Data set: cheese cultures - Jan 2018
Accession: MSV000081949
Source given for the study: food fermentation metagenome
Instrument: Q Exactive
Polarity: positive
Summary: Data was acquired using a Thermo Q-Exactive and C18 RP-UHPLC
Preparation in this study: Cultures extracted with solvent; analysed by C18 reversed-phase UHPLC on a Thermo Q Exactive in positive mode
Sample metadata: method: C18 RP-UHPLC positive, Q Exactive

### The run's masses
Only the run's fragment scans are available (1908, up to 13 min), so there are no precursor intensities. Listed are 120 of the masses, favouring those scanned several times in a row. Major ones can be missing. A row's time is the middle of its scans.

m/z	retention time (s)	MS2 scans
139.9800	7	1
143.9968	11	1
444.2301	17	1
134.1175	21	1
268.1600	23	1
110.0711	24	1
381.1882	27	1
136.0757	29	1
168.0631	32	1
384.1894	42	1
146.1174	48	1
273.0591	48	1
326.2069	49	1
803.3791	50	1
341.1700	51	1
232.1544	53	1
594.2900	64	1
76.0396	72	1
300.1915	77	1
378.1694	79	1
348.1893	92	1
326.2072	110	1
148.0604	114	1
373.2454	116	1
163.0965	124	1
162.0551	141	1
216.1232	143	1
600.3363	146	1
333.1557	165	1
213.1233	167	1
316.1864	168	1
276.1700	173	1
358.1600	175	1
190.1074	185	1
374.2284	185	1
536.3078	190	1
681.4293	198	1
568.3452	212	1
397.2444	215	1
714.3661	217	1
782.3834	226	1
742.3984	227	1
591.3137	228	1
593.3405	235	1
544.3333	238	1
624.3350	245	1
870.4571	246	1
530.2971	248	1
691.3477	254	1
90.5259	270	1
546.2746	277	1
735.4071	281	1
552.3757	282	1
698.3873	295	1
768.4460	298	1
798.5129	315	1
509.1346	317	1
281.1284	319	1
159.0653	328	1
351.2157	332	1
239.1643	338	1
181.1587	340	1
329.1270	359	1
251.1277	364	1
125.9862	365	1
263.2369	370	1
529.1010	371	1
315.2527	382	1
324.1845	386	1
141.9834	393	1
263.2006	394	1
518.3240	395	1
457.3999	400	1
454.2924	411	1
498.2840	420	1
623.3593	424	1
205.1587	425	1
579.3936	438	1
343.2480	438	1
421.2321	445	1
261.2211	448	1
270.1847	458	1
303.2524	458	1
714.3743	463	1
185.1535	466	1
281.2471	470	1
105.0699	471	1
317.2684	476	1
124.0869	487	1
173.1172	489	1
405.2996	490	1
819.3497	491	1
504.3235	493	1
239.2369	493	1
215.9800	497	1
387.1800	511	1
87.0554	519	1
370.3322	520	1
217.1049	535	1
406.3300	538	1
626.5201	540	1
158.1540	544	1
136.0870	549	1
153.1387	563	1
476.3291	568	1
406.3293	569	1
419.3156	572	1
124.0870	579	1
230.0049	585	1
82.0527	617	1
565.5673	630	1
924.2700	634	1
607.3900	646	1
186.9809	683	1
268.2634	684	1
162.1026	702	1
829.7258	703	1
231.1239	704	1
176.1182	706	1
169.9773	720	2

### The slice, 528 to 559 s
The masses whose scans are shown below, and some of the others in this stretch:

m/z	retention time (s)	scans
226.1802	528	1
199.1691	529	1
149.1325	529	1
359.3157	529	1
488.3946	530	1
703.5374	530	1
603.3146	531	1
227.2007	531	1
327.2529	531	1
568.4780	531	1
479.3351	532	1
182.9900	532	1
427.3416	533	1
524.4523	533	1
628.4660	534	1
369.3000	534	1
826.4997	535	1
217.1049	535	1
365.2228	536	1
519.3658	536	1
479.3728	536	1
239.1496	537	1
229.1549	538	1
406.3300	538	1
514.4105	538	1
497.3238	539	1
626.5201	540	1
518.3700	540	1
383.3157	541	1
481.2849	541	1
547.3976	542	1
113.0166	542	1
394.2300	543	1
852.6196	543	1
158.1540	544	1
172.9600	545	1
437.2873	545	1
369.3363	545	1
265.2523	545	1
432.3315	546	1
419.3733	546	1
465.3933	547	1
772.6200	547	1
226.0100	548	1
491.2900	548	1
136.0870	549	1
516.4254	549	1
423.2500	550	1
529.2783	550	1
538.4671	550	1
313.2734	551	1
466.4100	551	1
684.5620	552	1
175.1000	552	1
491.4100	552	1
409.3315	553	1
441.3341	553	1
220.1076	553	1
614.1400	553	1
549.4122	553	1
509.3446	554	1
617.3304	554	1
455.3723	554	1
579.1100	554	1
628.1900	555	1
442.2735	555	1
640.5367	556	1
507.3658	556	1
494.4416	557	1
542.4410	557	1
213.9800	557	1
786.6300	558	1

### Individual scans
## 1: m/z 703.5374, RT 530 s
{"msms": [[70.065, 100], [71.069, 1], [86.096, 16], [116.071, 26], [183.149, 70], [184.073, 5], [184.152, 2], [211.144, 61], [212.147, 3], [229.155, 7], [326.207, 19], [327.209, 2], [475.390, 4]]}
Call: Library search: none. Candidate ion formulas, none certain: C40H71N4O6+ 0.28. Small ions: 116.071 C5H10NO2+, 86.096 C5H12N+, 70.065 C4H8N+. Commonly read as 70.065 (proline immonium), though other structures fit.

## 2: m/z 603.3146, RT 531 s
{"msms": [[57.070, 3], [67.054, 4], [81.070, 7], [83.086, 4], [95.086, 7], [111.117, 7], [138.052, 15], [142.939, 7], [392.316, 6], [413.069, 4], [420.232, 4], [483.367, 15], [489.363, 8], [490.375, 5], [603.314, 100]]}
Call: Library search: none. Formula: undetermined. Small ions: 111.117 C8H15+, 95.086 C7H11+, 83.086 C6H11+, 81.070 C6H9+, 67.054 C5H7+, 57.070 C4H9+.

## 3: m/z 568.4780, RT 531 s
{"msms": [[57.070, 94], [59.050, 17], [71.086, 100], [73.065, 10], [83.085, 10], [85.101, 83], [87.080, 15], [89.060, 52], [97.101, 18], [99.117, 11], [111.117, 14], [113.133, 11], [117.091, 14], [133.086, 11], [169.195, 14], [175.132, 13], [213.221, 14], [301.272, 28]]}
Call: C30H66NO8+; most likely C30H62O8 as [M+NH4]+. No structure assigned. Estimated probability 0.99. Likely class: Organooxygen compounds.
Peak formulas, by exact mass: 57.070 C4H9+; 59.050 C3H7O+; 71.086 C5H11+; 73.065 C4H9O+; 83.085 C6H11+; 85.101 C6H13+; 87.080 C5H11O+; 97.101 C7H13+; 99.117 C7H15+; 111.117 C8H15+; 113.133 C8H17+; 117.091 C6H13O2+; 169.195 C12H25+; 175.132 C9H19O3+; 213.221 C14H29O+

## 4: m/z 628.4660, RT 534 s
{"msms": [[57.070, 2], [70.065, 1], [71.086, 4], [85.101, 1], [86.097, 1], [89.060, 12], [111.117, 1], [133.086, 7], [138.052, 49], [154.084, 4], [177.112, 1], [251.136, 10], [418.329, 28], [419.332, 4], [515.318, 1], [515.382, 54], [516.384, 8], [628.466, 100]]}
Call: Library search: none. Formula: undetermined. Small ions: 133.086 C6H13O3+, 89.060 C4H9O2+, 71.086 C5H11+. Commonly read as 89.060 (polyethylene glycol unit), though other structures fit.

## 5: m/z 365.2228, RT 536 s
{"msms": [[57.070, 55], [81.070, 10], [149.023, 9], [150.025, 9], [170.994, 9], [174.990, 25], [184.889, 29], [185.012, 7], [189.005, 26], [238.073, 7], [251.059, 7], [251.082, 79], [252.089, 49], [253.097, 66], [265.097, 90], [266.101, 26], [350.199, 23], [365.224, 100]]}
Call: C23H29N2O2+; most likely C23H28N2O2 as [M+H]+. No structure assigned. Estimated probability 0.95. Likely class: Anthracenes.
Ranked candidates for C23H28N2O2 [M+H]+: 1-(methylamino)-4-(octylamino)anthracene-9,10-dione, CCCCCCCCNc1ccc(NC)c2c1C(=O)c1ccccc1C2=O: 0.47; 1-(2-ethylhexylamino)-4-(methylamino)anthracene-9,10-dione, CCCCC(CC)CNc1ccc(NC)c2c1C(=O)c1ccccc1C2=O: 0.18; none of these: 0.35
Peak formulas, by exact mass: 57.070 C4H9+; 81.070 C6H9+; 251.082 C15H11N2O2+; 252.089 C15H12N2O2+•; 253.097 C15H13N2O2+; 265.097 C16H13N2O2+; 350.199 C22H26N2O2+•; 365.224 C23H29N2O2+ precursor

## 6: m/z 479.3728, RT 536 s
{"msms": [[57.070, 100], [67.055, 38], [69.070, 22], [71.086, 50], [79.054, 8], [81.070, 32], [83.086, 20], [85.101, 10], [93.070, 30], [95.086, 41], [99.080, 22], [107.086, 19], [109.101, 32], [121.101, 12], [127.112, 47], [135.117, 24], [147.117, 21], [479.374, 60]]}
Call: Composition C29H51O5+; not identified further. Estimated probability 0.96. Likely class: Glycerolipids.
Peak formulas, by exact mass: 57.070 C4H9+; 67.055 C5H7+; 69.070 C5H9+; 71.086 C5H11+; 79.054 C6H7+; 81.070 C6H9+; 83.086 C6H11+; 85.101 C6H13+; 93.070 C7H9+; 95.086 C7H11+; 99.080 C6H11O+; 107.086 C8H11+; 109.101 C8H13+; 121.101 C9H13+; 127.112 C8H15O+; 135.117 C10H15+; 147.117 C11H15+; 479.374 C29H51O5+ precursor

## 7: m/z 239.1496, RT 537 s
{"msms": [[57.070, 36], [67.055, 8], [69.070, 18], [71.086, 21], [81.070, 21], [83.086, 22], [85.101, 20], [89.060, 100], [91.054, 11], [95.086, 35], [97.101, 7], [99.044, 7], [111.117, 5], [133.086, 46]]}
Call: Composition C10H23O6+; not identified further. Estimated probability 0.98.
Peak formulas, by exact mass: 57.070 C4H9+; 67.055 C5H7+; 69.070 C5H9+; 71.086 C5H11+; 81.070 C6H9+; 83.086 C6H11+; 85.101 C6H13+; 89.060 C4H9O2+; 91.054 C7H7+; 95.086 C7H11+; 97.101 C7H13+; 99.044 C5H7O2+; 111.117 C8H15+; 133.086 C6H13O3+

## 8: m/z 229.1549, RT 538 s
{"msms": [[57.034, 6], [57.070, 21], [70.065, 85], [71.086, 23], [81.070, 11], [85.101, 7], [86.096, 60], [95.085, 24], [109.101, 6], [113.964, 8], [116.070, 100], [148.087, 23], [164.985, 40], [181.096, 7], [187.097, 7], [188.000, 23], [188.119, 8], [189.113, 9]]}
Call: C11H21N2O3+; most likely C11H20N2O3 as [M+H]+. No structure assigned. Estimated probability 0.85. Likely class: Carboxylic acids and derivatives.
Ranked candidates for C11H20N2O3 [M+H]+: Leucylproline, CC(C)CC(N)C(=O)N1CCCC1C(=O)O: 0.13; H-Ile-Pro-OH, CCC(C)C(N)C(=O)N1CCCC1C(=O)O: 0.05; none of these: 0.82
Peak formulas, by exact mass: 57.034 C3H5O+; 57.070 C4H9+; 70.065 C4H8N+; 71.086 C5H11+; 81.070 C6H9+; 85.101 C6H13+; 86.096 C5H12N+; 95.085 C7H11+; 109.101 C8H13+; 116.070 C5H10NO2+; 181.096 C9H13N2O2+

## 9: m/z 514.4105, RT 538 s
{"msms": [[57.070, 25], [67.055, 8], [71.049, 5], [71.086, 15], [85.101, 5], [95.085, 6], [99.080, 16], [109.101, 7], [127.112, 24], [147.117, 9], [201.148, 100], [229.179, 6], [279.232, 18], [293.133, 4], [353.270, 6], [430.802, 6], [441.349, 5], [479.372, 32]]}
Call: Best ion formula, uncertain: C29H56NO6+.
Peak formulas, by exact mass: 57.070 C4H9+; 67.055 C5H7+; 71.049 C4H7O+; 71.086 C5H11+; 85.101 C6H13+; 95.085 C7H11+; 99.080 C6H11O+; 109.101 C8H13+; 127.112 C8H15O+; 147.117 C11H15+; 201.148 C11H21O3+; 229.179 C13H25O3+; 279.232 C18H31O2+; 479.372 C29H51O5+ loss of H2O + NH3

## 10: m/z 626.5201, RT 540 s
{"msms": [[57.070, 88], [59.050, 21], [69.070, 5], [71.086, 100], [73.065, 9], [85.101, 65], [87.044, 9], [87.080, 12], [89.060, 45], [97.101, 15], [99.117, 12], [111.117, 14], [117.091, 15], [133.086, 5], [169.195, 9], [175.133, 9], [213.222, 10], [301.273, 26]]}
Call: [M+NH4]+ of C33H68O9; a weak lead is CCCCCCCCCCCCCCOCC(C)OCC(C)OCC(C)OCCOCCOCCOCCOCCO or something close to it. Estimated probability 0.51. Likely class: Organooxygen compounds.
Peak formulas, by exact mass: 57.070 C4H9+; 59.050 C3H7O+; 69.070 C5H9+; 71.086 C5H11+; 73.065 C4H9O+; 85.101 C6H13+; 87.044 C4H7O2+; 87.080 C5H11O+; 97.101 C7H13+; 99.117 C7H15+; 111.117 C8H15+; 117.091 C6H13O2+; 169.195 C12H25+; 175.133 C9H19O3+; 213.222 C14H29O+; 301.273 C18H37O3+

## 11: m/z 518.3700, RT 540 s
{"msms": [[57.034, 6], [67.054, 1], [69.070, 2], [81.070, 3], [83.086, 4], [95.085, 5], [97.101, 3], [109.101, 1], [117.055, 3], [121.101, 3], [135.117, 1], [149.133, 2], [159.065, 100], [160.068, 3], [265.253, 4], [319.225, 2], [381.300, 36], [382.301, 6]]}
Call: C27H52NO8+; most likely C27H48O8 as [M+NH4]+. No structure assigned. Estimated probability 0.99.
Ranked candidates for C27H48O8 [M+NH4]+: 2,3-diacetyloxypropyl 12-acetyloxyoctadecanoate, CCCCCCC(CCCCCCCCCCC(=O)OCC(COC(C)=O)OC(C)=O)OC(C)=O: 0.45; 1,3-diacetyloxypropan-2-yl 12-acetyloxyoctadecanoate, CCCCCCC(CCCCCCCCCCC(=O)OC(COC(C)=O)COC(C)=O)OC(C)=O: 0.07; CCCCCCCC(CCCCCCCCCC(=O)OCC(COC(C)=O)OC(C)=O)OC(C)=O: 0.06; 2,3-diacetyloxypropyl 9-acetyloxyoctadecanoate, CCCCCCCCCC(CCCCCCCC(=O)OCC(COC(C)=O)OC(C)=O)OC(C)=O: 0.04; 1,3-diacetyloxypropan-2-yl 10-acetyloxyoctadecanoate, CCCCCCCCC(CCCCCCCCC(=O)OC(COC(C)=O)COC(C)=O)OC(C)=O: 0.03; none of these: 0.35
Peak formulas, by exact mass: 57.034 C3H5O+; 95.085 C7H11+; 159.065 C7H11O4+; 381.300 C23H41O4+

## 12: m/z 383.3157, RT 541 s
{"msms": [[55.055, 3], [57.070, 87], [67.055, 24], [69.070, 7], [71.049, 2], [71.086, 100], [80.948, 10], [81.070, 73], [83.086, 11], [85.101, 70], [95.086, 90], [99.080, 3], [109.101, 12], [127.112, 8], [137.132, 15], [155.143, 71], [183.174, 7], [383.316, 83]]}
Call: Composition C23H43O4+; not identified further. Estimated probability 1.00. Likely class: Glycerolipids.
Peak formulas, by exact mass: 57.070 C4H9+; 67.055 C5H7+; 69.070 C5H9+; 71.086 C5H11+; 81.070 C6H9+; 83.086 C6H11+; 85.101 C6H13+; 95.086 C7H11+; 109.101 C8H13+; 127.112 C8H15O+; 137.132 C10H17+; 155.143 C10H19O+; 183.174 C12H23O+; 383.316 C23H43O4+ precursor

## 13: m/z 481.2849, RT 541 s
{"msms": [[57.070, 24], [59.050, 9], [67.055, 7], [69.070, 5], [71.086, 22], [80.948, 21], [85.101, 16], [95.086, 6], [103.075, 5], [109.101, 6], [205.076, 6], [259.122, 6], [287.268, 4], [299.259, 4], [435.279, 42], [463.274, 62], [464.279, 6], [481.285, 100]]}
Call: Best ion formula, uncertain: C32H37N2O2+. Estimated probability 0.59.
Peak formulas, by exact mass: 57.070 C4H9+; 59.050 C3H7O+; 67.055 C5H7+; 69.070 C5H9+; 71.086 C5H11+; 85.101 C6H13+; 95.086 C7H11+; 103.075 C5H11O2+; 109.101 C8H13+; 205.076 C14H9N2+; 259.122 C18H15N2+; 435.279 C31H35N2+ loss of CH2O2; 463.274 C32H35N2O+ loss of H2O; 481.285 C32H37N2O2+ precursor

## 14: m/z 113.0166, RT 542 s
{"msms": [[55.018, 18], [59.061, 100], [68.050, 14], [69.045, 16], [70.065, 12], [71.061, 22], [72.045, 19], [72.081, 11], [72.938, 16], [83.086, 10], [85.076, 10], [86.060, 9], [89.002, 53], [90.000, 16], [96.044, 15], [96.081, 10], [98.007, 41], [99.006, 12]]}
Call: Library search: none. Formula: undetermined.

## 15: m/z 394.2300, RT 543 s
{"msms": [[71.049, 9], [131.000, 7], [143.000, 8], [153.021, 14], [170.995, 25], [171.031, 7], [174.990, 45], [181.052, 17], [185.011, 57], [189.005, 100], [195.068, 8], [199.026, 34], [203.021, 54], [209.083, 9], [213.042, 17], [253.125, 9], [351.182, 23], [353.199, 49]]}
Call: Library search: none. Formula: undetermined. Small ions: 71.049 C4H7O+.

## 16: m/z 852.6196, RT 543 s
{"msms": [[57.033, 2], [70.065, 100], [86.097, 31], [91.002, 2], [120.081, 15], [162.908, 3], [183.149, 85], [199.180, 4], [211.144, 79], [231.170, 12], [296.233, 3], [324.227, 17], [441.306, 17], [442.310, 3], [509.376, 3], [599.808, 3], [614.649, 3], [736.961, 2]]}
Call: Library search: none. Formula: undetermined. Small ions: 120.081 C8H10N+, 86.097 C5H12N+, 70.065 C4H8N+. Commonly read as 120.081 (phenylalanine immonium), 86.097 (leucine or isoleucine immonium), 70.065 (proline immonium), though other structures fit.

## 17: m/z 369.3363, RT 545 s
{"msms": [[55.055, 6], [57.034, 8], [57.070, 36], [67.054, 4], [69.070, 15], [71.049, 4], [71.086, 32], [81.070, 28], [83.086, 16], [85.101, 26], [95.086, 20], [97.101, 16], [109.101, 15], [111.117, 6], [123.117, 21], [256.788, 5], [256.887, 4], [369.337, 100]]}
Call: Composition C23H45O3+; not identified further. Estimated probability 1.00.
Peak formulas, by exact mass: 55.055 C4H7+; 57.034 C3H5O+; 57.070 C4H9+; 67.054 C5H7+; 69.070 C5H9+; 71.049 C4H7O+; 71.086 C5H11+; 81.070 C6H9+; 83.086 C6H11+; 85.101 C6H13+; 95.086 C7H11+; 97.101 C7H13+; 109.101 C8H13+; 111.117 C8H15+; 123.117 C9H15+; 369.337 C23H45O3+ precursor

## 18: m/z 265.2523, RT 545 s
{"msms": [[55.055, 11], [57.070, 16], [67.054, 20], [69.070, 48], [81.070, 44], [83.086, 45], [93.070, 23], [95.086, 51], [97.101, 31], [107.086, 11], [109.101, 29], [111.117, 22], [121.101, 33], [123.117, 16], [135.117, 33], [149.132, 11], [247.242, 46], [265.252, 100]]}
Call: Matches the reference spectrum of FA 18:1: C18H34O2, ion [M+H-H2O]+. The chain is known only by its carbons and double bonds. Class: fatty acid.
Peak formulas, by exact mass: 55.055 C4H7+; 57.070 C4H9+; 67.054 C5H7+; 69.070 C5H9+; 81.070 C6H9+; 83.086 C6H11+; 93.070 C7H9+; 95.086 C7H11+; 97.101 C7H13+; 107.086 C8H11+; 109.101 C8H13+; 111.117 C8H15+; 121.101 C9H13+; 123.117 C9H15+; 135.117 C10H15+; 149.132 C11H17+; 247.242 C18H31+ loss of H2O; 265.252 C18H33O+ precursor

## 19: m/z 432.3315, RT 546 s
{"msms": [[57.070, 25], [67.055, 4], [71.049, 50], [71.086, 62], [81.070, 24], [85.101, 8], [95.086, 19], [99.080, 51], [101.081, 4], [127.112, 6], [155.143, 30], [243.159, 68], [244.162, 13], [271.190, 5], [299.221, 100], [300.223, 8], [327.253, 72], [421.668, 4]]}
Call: C23H46NO6+; most likely C23H42O6 as [M+NH4]+. No structure assigned. Estimated probability 1.00. Likely class: Glycerolipids.
Peak formulas, by exact mass: 57.070 C4H9+; 67.055 C5H7+; 71.049 C4H7O+; 71.086 C5H11+; 81.070 C6H9+; 85.101 C6H13+; 95.086 C7H11+; 99.080 C6H11O+; 127.112 C8H15O+; 155.143 C10H19O+; 243.159 C13H23O4+; 271.190 C15H27O4+; 299.221 C17H31O4+; 327.253 C19H35O4+

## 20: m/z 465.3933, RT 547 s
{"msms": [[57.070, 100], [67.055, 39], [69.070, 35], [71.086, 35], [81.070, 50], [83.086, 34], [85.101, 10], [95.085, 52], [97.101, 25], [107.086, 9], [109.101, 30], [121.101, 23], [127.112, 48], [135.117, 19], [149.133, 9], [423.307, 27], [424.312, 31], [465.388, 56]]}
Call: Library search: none. Candidate ion formulas, none certain: C29H53O4+ 0.85. Under C29H53O4+: assigned ions: 149.133 C11H17+, 135.117 C10H15+, 127.112 C8H15O+, 121.101 C9H13+, 109.101 C8H13+, 107.086 C8H11+, 97.101 C7H13+, 95.085 C7H11+, 85.101 C6H13+, 83.086 C6H11+, 81.070 C6H9+, 71.086 C5H11+, 69.070 C5H9+, 67.055 C5H7+, 57.070 C4H9+.

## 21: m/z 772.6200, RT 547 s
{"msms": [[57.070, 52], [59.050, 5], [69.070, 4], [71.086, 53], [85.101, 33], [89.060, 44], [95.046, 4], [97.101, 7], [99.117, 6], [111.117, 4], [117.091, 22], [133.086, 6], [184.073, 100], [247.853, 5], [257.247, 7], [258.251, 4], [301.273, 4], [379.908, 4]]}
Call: [M+H]+ of PC O-36:2, C44H86NO7P (rule-based lipid annotation).
Peak formulas, by exact mass: 57.070 C4H9+; 59.050 C3H7O+; 71.086 C5H11+; 85.101 C6H13+; 97.101 C7H13+; 99.117 C7H15+; 111.117 C8H15+; 117.091 C6H13O2+; 184.073 C5H15NO4P+; 257.247 C16H33O2+; 301.273 C18H37O3+

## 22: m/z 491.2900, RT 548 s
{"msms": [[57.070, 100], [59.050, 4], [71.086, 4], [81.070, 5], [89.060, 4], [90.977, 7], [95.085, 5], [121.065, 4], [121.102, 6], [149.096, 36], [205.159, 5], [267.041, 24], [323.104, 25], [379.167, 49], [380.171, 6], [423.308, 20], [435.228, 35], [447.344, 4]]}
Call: C28H44O5P+; most likely C28H43O5P as [M+H]+. No structure assigned. Estimated probability 0.95.
Peak formulas, by exact mass: 57.070 C4H9+; 59.050 C3H7O+; 81.070 C6H9+; 95.085 C7H11+; 121.065 C8H9O+; 121.102 C9H13+; 149.096 C10H13O+; 205.159 C14H21O+; 267.041 C12H12O5P+; 323.104 C16H20O5P+; 379.167 C20H28O5P+; 435.228 C24H36O5P+ loss of C4H8

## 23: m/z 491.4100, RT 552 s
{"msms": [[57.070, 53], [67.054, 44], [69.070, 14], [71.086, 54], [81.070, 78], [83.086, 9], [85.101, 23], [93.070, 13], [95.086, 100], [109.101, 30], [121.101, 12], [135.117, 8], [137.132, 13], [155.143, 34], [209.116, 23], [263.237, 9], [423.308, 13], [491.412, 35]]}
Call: C31H55O4+; most likely C31H56O5 as [M+H-H2O]+. No structure assigned. Estimated probability 0.90. Likely class: Glycerolipids.
Peak formulas, by exact mass: 57.070 C4H9+; 67.054 C5H7+; 69.070 C5H9+; 71.086 C5H11+; 81.070 C6H9+; 83.086 C6H11+; 85.101 C6H13+; 93.070 C7H9+; 95.086 C7H11+; 109.101 C8H13+; 121.101 C9H13+; 135.117 C10H15+; 137.132 C10H17+; 155.143 C10H19O+; 263.237 C18H31O+; 491.412 C31H55O4+ precursor

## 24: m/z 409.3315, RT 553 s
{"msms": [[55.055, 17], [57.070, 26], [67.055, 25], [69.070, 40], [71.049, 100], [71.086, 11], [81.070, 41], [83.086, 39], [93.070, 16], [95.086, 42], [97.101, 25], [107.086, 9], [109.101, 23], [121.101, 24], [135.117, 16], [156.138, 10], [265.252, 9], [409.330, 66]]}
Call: Composition C25H45O4+; not identified further. Estimated probability 0.98.
Peak formulas, by exact mass: 55.055 C4H7+; 57.070 C4H9+; 67.055 C5H7+; 69.070 C5H9+; 71.049 C4H7O+; 71.086 C5H11+; 81.070 C6H9+; 83.086 C6H11+; 93.070 C7H9+; 95.086 C7H11+; 97.101 C7H13+; 107.086 C8H11+; 109.101 C8H13+; 121.101 C9H13+; 135.117 C10H15+; 265.252 C18H33O+; 409.330 C25H45O4+ precursor

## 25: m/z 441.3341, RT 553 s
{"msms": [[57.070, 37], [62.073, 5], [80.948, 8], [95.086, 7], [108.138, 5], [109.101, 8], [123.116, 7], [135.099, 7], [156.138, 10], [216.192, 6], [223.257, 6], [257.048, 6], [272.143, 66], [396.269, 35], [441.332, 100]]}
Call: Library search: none. Formula: undetermined. Small ions: 156.138 C9H18NO+, 123.116 C9H15+, 109.101 C8H13+, 95.086 C7H11+, 57.070 C4H9+.

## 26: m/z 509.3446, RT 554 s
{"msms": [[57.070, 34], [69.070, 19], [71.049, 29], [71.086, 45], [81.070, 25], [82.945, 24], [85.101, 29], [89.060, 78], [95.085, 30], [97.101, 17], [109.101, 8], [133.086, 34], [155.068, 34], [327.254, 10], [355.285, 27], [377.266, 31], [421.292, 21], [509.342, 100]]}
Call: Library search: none. Candidate ion formulas, none certain: C27H50NaO7+ 0.25. Small ions: 133.086 C6H13O3+, 109.101 C8H13+, 97.101 C7H13+, 95.085 C7H11+, 89.060 C4H9O2+, 85.101 C6H13+, 81.070 C6H9+, 71.086 C5H11+, 71.049 C4H7O+, 69.070 C5H9+, 57.070 C4H9+. Commonly read as 133.086 (polyethylene glycol unit), 89.060 (polyethylene glycol unit), though other structures fit.

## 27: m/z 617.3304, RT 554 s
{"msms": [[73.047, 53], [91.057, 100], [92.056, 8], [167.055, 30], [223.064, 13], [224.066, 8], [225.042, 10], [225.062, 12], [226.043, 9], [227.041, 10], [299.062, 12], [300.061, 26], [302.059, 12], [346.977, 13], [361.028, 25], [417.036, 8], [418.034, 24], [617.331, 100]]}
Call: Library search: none. Formula: undetermined.

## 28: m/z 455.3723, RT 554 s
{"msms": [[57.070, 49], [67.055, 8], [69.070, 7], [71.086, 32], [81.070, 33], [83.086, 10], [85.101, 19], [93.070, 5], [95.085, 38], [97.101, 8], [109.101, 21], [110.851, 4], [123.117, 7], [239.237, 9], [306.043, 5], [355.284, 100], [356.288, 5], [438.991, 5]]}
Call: Ion C27H51O5+; neutral C27H50O5, RDBE 3; structure open.
Peak formulas, by exact mass: 57.070 C4H9+; 67.055 C5H7+; 69.070 C5H9+; 71.086 C5H11+; 81.070 C6H9+; 83.086 C6H11+; 85.101 C6H13+; 93.070 C7H9+; 95.085 C7H11+; 97.101 C7H13+; 109.101 C8H13+; 123.117 C9H15+; 239.237 C16H31O+; 355.284 C21H39O4+

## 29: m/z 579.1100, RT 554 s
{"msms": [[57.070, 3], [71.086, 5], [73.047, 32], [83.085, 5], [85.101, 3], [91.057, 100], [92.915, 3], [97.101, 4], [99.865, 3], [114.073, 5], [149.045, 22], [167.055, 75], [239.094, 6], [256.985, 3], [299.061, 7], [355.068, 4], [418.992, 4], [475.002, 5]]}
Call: Likely siloxane background ion. Estimated probability 0.95.

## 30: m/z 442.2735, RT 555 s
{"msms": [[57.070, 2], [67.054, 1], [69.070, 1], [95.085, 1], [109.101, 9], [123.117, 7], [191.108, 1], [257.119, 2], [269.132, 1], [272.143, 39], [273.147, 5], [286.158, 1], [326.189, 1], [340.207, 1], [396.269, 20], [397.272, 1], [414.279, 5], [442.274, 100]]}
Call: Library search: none. Candidate ion formulas, none certain: C30H36NO2+ 0.57; C22H40N3O4S+ 0.43. Under C30H36NO2+: fragment formulas: 414.279 C29H36NO+, 396.269 C29H34N+, 272.143 C20H18N+, 123.117 C9H15+, 109.101 C8H13+, 57.070 C4H9+. Mass differences fit CO to 414.279, CH2O2 to 396.269.

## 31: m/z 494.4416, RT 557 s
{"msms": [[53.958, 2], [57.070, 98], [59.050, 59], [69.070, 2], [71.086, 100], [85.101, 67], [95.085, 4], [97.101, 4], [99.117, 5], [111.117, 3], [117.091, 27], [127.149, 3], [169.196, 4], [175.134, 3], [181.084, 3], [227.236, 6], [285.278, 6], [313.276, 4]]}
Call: C27H60NO6+; most likely C27H56O6 as [M+NH4]+. No structure assigned. Estimated probability 0.99. Likely class: Organooxygen compounds.
Ranked candidates for C27H56O6 [M+NH4]+: CCCCCCCCCCCCOCC(C)OCC(C)OCC(C)OCC(C)OCC(C)O (in silico): 0.19; CCCCCCCCCCCCOC(C)COC(C)COC(C)COC(C)COC(C)CO: 0.12; none of these: 0.69
Peak formulas, by exact mass: 57.070 C4H9+; 59.050 C3H7O+; 71.086 C5H11+; 85.101 C6H13+; 95.085 C7H11+; 99.117 C7H15+; 117.091 C6H13O2+; 169.196 C12H25+; 227.236 C15H31O+

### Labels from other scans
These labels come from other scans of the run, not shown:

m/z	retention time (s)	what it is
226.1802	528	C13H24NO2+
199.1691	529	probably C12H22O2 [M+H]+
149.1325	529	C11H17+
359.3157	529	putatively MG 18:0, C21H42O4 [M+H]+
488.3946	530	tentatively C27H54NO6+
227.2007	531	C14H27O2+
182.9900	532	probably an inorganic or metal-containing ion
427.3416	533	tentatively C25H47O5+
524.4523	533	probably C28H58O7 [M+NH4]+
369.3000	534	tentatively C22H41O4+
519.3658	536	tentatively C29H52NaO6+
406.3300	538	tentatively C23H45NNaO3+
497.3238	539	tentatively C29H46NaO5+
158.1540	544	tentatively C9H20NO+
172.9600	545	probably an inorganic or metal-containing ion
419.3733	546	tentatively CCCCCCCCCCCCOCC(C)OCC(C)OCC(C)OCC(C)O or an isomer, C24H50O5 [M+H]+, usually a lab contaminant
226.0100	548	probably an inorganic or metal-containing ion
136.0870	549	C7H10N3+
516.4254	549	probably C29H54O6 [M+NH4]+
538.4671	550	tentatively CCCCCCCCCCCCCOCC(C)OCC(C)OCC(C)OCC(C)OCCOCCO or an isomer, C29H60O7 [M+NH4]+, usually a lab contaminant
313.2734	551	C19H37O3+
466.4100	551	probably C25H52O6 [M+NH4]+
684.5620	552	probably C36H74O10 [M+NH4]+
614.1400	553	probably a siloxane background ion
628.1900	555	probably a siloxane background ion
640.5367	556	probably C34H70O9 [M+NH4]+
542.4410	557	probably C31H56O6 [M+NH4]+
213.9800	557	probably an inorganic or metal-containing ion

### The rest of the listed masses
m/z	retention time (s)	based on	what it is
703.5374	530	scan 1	unlabelled
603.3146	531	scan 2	unlabelled
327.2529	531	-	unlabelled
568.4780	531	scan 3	probably C30H62O8 [M+NH4]+
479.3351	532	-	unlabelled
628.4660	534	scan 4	unlabelled
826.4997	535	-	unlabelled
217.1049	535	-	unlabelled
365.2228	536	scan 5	probably C23H28N2O2 [M+H]+
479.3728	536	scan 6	C29H51O5+
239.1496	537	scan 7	C10H23O6+
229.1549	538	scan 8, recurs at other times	probably C11H20N2O3 [M+H]+ (perhaps background, or a peak's tail)
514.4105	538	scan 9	tentatively C29H56NO6+
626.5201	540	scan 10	tentatively CCCCCCCCCCCCCCOCC(C)OCC(C)OCC(C)OCCOCCOCCOCCOCCO or an isomer, C33H68O9 [M+NH4]+, usually a lab contaminant
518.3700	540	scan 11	probably C27H48O8 [M+NH4]+
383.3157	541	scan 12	C23H43O4+
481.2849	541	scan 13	tentatively C32H37N2O2+
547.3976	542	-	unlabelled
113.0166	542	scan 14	unlabelled
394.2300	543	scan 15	unlabelled
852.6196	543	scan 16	unlabelled
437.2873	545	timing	probably [M+Na]+ of the molecule that gives 432.3315 (C23H42O6)
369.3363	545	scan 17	C23H45O3+
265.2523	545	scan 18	putatively FA 18:1, C18H34O2 [M+H-H2O]+
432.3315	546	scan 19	probably C23H42O6 [M+NH4]+
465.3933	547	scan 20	unlabelled
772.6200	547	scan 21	PC O-36:2, C44H86NO7P [M+H]+
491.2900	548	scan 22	probably C28H43O5P [M+H]+
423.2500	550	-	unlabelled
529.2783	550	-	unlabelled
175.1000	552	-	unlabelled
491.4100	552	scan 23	probably C31H56O5 [M+H-H2O]+
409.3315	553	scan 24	C25H45O4+
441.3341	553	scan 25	unlabelled
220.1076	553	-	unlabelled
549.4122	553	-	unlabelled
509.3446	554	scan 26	unlabelled
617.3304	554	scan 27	unlabelled
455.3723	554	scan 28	C27H51O5+
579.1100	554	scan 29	probably a siloxane background ion
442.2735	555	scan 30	unlabelled
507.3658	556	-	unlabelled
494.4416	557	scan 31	probably C27H56O6 [M+NH4]+, in a PEG-type series, so probably a contaminant
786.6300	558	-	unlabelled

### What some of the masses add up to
- At 546 s, 2 masses probably come from one molecule, C23H42O6: 432.3315 [M+NH4]+ and 437.2873 [M+Na]+.